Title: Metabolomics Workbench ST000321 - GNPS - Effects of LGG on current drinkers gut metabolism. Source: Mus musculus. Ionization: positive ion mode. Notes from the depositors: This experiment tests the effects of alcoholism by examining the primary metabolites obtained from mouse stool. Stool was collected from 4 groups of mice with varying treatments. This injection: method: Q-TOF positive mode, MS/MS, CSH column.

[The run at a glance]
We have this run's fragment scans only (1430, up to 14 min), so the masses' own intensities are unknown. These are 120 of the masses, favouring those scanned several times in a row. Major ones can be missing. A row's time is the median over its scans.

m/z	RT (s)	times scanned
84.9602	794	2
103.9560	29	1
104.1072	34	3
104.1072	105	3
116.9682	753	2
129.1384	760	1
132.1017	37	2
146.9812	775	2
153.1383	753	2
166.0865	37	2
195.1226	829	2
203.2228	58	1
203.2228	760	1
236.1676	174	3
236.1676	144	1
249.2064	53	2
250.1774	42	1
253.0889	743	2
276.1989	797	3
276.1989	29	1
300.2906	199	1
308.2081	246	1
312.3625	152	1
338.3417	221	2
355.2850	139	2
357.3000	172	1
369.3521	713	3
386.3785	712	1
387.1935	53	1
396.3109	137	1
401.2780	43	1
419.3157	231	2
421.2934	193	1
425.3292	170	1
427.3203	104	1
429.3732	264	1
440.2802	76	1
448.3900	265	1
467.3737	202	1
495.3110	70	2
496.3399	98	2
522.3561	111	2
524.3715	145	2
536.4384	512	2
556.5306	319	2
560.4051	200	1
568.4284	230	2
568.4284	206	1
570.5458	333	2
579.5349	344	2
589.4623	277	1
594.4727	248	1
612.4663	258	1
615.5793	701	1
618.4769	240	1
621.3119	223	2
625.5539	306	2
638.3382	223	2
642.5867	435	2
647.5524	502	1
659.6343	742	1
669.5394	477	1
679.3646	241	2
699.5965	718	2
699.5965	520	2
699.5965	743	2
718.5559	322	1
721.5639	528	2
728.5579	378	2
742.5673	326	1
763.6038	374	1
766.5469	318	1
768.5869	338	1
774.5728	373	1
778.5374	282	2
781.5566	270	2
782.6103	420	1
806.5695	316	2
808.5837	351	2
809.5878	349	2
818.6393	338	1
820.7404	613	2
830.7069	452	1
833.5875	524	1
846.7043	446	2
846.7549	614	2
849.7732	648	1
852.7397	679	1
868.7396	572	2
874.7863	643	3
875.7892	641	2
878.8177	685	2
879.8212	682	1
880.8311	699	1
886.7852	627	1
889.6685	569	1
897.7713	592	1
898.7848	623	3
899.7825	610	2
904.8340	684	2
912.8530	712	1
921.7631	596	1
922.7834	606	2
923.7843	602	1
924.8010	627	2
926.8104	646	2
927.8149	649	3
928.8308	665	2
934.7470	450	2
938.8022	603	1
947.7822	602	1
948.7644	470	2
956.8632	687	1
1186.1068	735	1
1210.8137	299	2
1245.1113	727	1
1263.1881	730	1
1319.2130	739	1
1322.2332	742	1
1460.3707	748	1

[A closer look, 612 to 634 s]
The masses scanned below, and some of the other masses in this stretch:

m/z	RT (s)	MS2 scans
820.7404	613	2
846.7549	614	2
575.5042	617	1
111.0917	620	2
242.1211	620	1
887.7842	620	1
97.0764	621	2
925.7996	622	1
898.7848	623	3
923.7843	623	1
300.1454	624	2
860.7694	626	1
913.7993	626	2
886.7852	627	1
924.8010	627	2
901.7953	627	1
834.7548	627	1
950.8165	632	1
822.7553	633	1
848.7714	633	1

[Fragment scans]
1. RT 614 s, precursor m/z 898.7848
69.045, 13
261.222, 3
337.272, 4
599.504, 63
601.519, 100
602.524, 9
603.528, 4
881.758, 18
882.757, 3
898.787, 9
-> triacylglycerol; TG 54:5; C57H100O6; [M+NH4]+.
Peak assignments:
898.787 precursor
881.758 C57H101O6+ loss of NH3
337.272 C21H37O3+

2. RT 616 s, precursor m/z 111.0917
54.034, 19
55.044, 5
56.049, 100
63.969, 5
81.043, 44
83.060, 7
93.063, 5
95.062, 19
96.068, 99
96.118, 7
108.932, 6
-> Ion formula C6H11N2+; adduct and structure open. Class: Azoles.
Peak assignments:
83.060 C4H7N2+ loss of C2H4
56.049 C3H6N+ loss of C3H5N
54.034 C3H4N+ loss of C3H7N

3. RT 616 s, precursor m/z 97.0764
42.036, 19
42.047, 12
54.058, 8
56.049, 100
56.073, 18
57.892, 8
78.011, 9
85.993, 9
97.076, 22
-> Ion formula C5H9N2+; adduct and structure open. A better scan would help confirm this.
Peak assignments:
97.076 precursor
56.049 C3H6N+ loss of C2H3N

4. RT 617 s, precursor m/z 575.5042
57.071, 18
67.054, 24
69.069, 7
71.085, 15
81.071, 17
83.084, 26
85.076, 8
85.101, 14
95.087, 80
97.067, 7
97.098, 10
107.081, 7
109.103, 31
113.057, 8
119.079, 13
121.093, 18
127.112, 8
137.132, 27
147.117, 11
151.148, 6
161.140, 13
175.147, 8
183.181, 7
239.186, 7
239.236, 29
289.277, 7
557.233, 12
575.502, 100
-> Best ion formula, uncertain: C37H67O4+.

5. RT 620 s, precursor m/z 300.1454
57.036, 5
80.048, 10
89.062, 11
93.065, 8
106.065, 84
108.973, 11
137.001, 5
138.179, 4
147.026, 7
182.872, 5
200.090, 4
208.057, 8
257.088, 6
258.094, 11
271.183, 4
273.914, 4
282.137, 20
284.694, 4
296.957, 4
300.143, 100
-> Small ions: 106.065 C7H8N+. Formula candidates: C14H22NO6+ 0.12. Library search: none.

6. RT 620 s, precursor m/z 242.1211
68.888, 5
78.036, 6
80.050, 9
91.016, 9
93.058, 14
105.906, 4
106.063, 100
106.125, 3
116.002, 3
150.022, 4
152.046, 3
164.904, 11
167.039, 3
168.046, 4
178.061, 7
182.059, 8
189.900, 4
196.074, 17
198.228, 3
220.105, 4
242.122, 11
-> Ion formula C12H20NO2S+; adduct and structure open. A better scan would help confirm this. Some main peaks are unassigned, so the spectrum may be mixed.

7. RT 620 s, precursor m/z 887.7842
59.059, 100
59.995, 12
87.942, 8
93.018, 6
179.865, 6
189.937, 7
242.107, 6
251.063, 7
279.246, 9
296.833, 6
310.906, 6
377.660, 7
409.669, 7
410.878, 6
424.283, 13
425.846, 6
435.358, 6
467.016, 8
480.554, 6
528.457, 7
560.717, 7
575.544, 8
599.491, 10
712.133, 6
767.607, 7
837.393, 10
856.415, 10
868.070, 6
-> Best ion formula, uncertain: C55H103N2O6+. This ion alone may not settle the call.
Peak assignments:
435.358 C26H47N2O3+
424.283 C27H38NO3+
93.018 C2H5O4+
59.059 C2H7N2+

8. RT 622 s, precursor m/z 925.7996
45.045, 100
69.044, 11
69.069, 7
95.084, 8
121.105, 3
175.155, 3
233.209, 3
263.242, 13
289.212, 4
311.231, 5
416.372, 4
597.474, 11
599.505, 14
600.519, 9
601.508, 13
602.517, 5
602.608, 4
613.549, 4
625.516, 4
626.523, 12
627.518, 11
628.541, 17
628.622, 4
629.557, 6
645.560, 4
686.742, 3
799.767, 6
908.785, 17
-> Small ions: 69.069 C5H9+, 69.044 C3H5N2+. No formula scored well. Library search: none.

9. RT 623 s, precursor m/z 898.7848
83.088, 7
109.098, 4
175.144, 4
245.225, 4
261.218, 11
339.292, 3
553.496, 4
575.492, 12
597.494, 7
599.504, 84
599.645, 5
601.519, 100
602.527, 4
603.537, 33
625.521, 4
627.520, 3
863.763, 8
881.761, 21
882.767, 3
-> Lipid: TG 54:5 (C57H100O6, [M+NH4]+).
Peak assignments:
599.645 C43H83+
553.496 C38H65O2+

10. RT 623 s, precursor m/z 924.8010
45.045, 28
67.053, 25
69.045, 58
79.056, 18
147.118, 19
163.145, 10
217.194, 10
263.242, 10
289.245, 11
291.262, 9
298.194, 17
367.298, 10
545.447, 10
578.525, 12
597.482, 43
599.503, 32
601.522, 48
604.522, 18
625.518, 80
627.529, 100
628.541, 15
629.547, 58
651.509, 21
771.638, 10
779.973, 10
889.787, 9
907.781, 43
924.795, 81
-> Lipid: TG 56:6 (C59H102O6, [M+NH4]+).
Peak assignments:
924.795 precursor
629.547 C41H73O4+
628.541 C41H72O4+•
625.518 C41H69O4+
599.503 C39H67O4+
367.298 C26H39O+
217.194 C16H25+

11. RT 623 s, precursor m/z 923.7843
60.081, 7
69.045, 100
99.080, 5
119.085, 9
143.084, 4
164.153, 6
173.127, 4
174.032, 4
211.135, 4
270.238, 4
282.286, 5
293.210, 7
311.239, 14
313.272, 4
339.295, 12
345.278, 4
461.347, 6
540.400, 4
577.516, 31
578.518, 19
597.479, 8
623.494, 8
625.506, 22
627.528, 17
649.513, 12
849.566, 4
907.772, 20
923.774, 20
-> Small ions: 119.085 C9H11+, 69.045 C3H5N2+, 60.081 C3H10N+. No formula scored well. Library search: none.

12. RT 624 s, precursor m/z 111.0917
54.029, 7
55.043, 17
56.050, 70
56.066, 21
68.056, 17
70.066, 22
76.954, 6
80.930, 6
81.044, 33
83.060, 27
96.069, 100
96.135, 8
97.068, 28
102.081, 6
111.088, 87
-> The ion at 56.050 would be the monomer if this is a proton-bound dimer. Mass differences fit C2H4 to 83.060. Small ions: 83.060 C4H7N2+, 81.044 C4H5N2+, 56.050 C3H6N+. No formula scored well. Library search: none.

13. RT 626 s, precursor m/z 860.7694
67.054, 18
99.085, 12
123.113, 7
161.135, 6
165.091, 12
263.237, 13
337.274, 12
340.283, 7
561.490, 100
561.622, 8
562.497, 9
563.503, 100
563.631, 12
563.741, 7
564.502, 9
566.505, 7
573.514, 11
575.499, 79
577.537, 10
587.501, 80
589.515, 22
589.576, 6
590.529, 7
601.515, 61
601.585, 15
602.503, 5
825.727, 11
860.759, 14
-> [M+NH4]+ of TG 51:3, C54H98O6 (rule-based lipid annotation). Only the total of carbons and double bonds is known.
Peak assignments:
860.759 precursor
825.727 C54H97O5+ loss of H2O + NH3
601.515 C39H69O4+
589.515 C38H69O4+
587.501 C38H67O4+
575.499 C37H67O4+
563.503 C36H67O4+
340.283 C20H38NO3+
337.274 C24H35N+•
165.091 C10H13O2+
67.054 C5H7+

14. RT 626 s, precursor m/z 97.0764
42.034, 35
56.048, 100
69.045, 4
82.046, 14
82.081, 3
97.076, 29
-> Ion formula C5H9N2+; adduct and structure open. A better scan would help confirm this.
Peak assignments:
97.076 precursor
69.045 C3H5N2+ loss of C2H4
56.048 C3H6N+ loss of C2H3N
42.034 C2H4N+ loss of C3H5N

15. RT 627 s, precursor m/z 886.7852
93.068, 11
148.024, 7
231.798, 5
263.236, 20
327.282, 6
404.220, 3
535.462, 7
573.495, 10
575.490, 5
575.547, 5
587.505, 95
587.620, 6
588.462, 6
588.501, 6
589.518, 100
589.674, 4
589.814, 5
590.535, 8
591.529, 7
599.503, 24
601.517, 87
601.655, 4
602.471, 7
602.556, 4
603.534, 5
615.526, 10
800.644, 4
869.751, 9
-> Lipid: TG 53:4 (C56H100O6, [M+NH4]+).
Peak assignments:
603.534 C39H71O4+
601.517 C39H69O4+
599.503 C39H67O4+
590.535 C34H72NO6+
589.518 C38H69O4+
263.236 C18H31O+
148.024 C4H6NO5+

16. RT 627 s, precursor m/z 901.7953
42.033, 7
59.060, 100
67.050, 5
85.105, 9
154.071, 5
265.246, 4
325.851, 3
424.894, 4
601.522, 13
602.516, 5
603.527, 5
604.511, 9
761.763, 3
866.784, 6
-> Best ion formula, uncertain: C56H105N2O6+. This ion alone may not settle the call.
Peak assignments:
603.527 C34H71N2O6+
154.071 C4H12NO5+
59.060 C2H7N2+

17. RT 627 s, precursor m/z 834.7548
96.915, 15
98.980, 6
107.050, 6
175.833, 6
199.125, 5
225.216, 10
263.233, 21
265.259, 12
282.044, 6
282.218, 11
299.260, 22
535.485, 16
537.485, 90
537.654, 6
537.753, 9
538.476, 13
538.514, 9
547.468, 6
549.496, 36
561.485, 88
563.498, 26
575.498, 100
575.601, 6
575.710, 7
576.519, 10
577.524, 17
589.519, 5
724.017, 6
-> Ion formula C52H100NO6+; adduct and structure open.

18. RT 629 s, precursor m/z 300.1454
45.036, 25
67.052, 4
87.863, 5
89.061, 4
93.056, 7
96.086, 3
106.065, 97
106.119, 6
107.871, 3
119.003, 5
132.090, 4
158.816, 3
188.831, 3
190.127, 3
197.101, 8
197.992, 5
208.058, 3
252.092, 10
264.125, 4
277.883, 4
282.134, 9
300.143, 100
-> Small ions: 106.065 C7H8N+. Formula candidates: C14H22NO6+ 0.09. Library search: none.

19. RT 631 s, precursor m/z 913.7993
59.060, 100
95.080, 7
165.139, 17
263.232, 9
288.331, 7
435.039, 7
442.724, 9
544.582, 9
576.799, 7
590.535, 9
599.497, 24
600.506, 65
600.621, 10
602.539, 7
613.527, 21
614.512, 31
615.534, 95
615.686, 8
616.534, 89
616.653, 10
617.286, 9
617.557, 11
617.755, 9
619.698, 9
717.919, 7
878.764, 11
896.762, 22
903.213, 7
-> Best ion formula, uncertain: C57H105N2O6+. This ion alone may not settle the call.
Peak assignments:
617.557 C39H73N2O3+
615.534 C40H71O4+
614.512 C39H68NO4+
613.527 C39H69N2O3+
599.497 C34H67N2O6+
263.232 C13H31N2O3+
59.060 C2H7N2+

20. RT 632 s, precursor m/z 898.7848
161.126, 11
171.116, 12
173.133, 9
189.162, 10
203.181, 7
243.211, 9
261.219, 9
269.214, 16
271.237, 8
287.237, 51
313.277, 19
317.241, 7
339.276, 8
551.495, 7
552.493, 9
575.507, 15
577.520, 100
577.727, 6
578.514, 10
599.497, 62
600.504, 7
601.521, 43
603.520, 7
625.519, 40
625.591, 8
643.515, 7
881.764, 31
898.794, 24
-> Best ion formula, uncertain: C57H104NO6+.

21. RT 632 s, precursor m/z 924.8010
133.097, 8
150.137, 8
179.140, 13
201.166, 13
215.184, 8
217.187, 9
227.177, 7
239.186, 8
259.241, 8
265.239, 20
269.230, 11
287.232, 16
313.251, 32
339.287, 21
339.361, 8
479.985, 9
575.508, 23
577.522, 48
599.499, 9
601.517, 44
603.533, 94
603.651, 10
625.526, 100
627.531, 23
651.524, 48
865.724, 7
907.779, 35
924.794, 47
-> Ion formula C59H106NO6+; adduct and structure open. Class: Glycerolipids.
Peak assignments:
924.794 precursor
865.724 C56H97O6+ loss of C3H9N
603.533 C39H71O4+
601.517 C39H69O4+
599.499 C39H67O4+
339.361 C23H47O+
339.287 C21H39O3+
313.251 C22H33O+
259.241 C19H31+

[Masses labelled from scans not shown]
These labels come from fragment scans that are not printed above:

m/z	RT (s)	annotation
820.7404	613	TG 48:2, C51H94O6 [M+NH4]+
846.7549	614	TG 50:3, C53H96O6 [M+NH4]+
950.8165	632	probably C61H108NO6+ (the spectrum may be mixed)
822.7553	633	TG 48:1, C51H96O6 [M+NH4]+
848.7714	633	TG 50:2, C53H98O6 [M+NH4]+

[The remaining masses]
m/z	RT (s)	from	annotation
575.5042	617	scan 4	tentatively C37H67O4+
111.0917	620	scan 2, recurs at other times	C6H11N2+ (perhaps background, or a peak's tail)
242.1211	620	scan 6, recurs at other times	probably C12H20NO2S+ (the spectrum may be mixed) (perhaps background, or a peak's tail)
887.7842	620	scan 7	tentatively C55H103N2O6+
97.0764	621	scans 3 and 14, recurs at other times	probably C5H9N2+ (perhaps background, or a peak's tail)
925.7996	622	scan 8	unassigned
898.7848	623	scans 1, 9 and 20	TG 54:5, C57H100O6 [M+NH4]+
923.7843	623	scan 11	unassigned
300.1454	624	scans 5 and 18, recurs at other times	unassigned (perhaps background, or a peak's tail)
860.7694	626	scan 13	TG 51:3, C54H98O6 [M+NH4]+
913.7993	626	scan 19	tentatively C57H105N2O6+
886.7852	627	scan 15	TG 53:4, C56H100O6 [M+NH4]+
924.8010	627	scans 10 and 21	TG 56:6, C59H102O6 [M+NH4]+
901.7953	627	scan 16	tentatively C56H105N2O6+
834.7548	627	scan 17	probably C52H100NO6+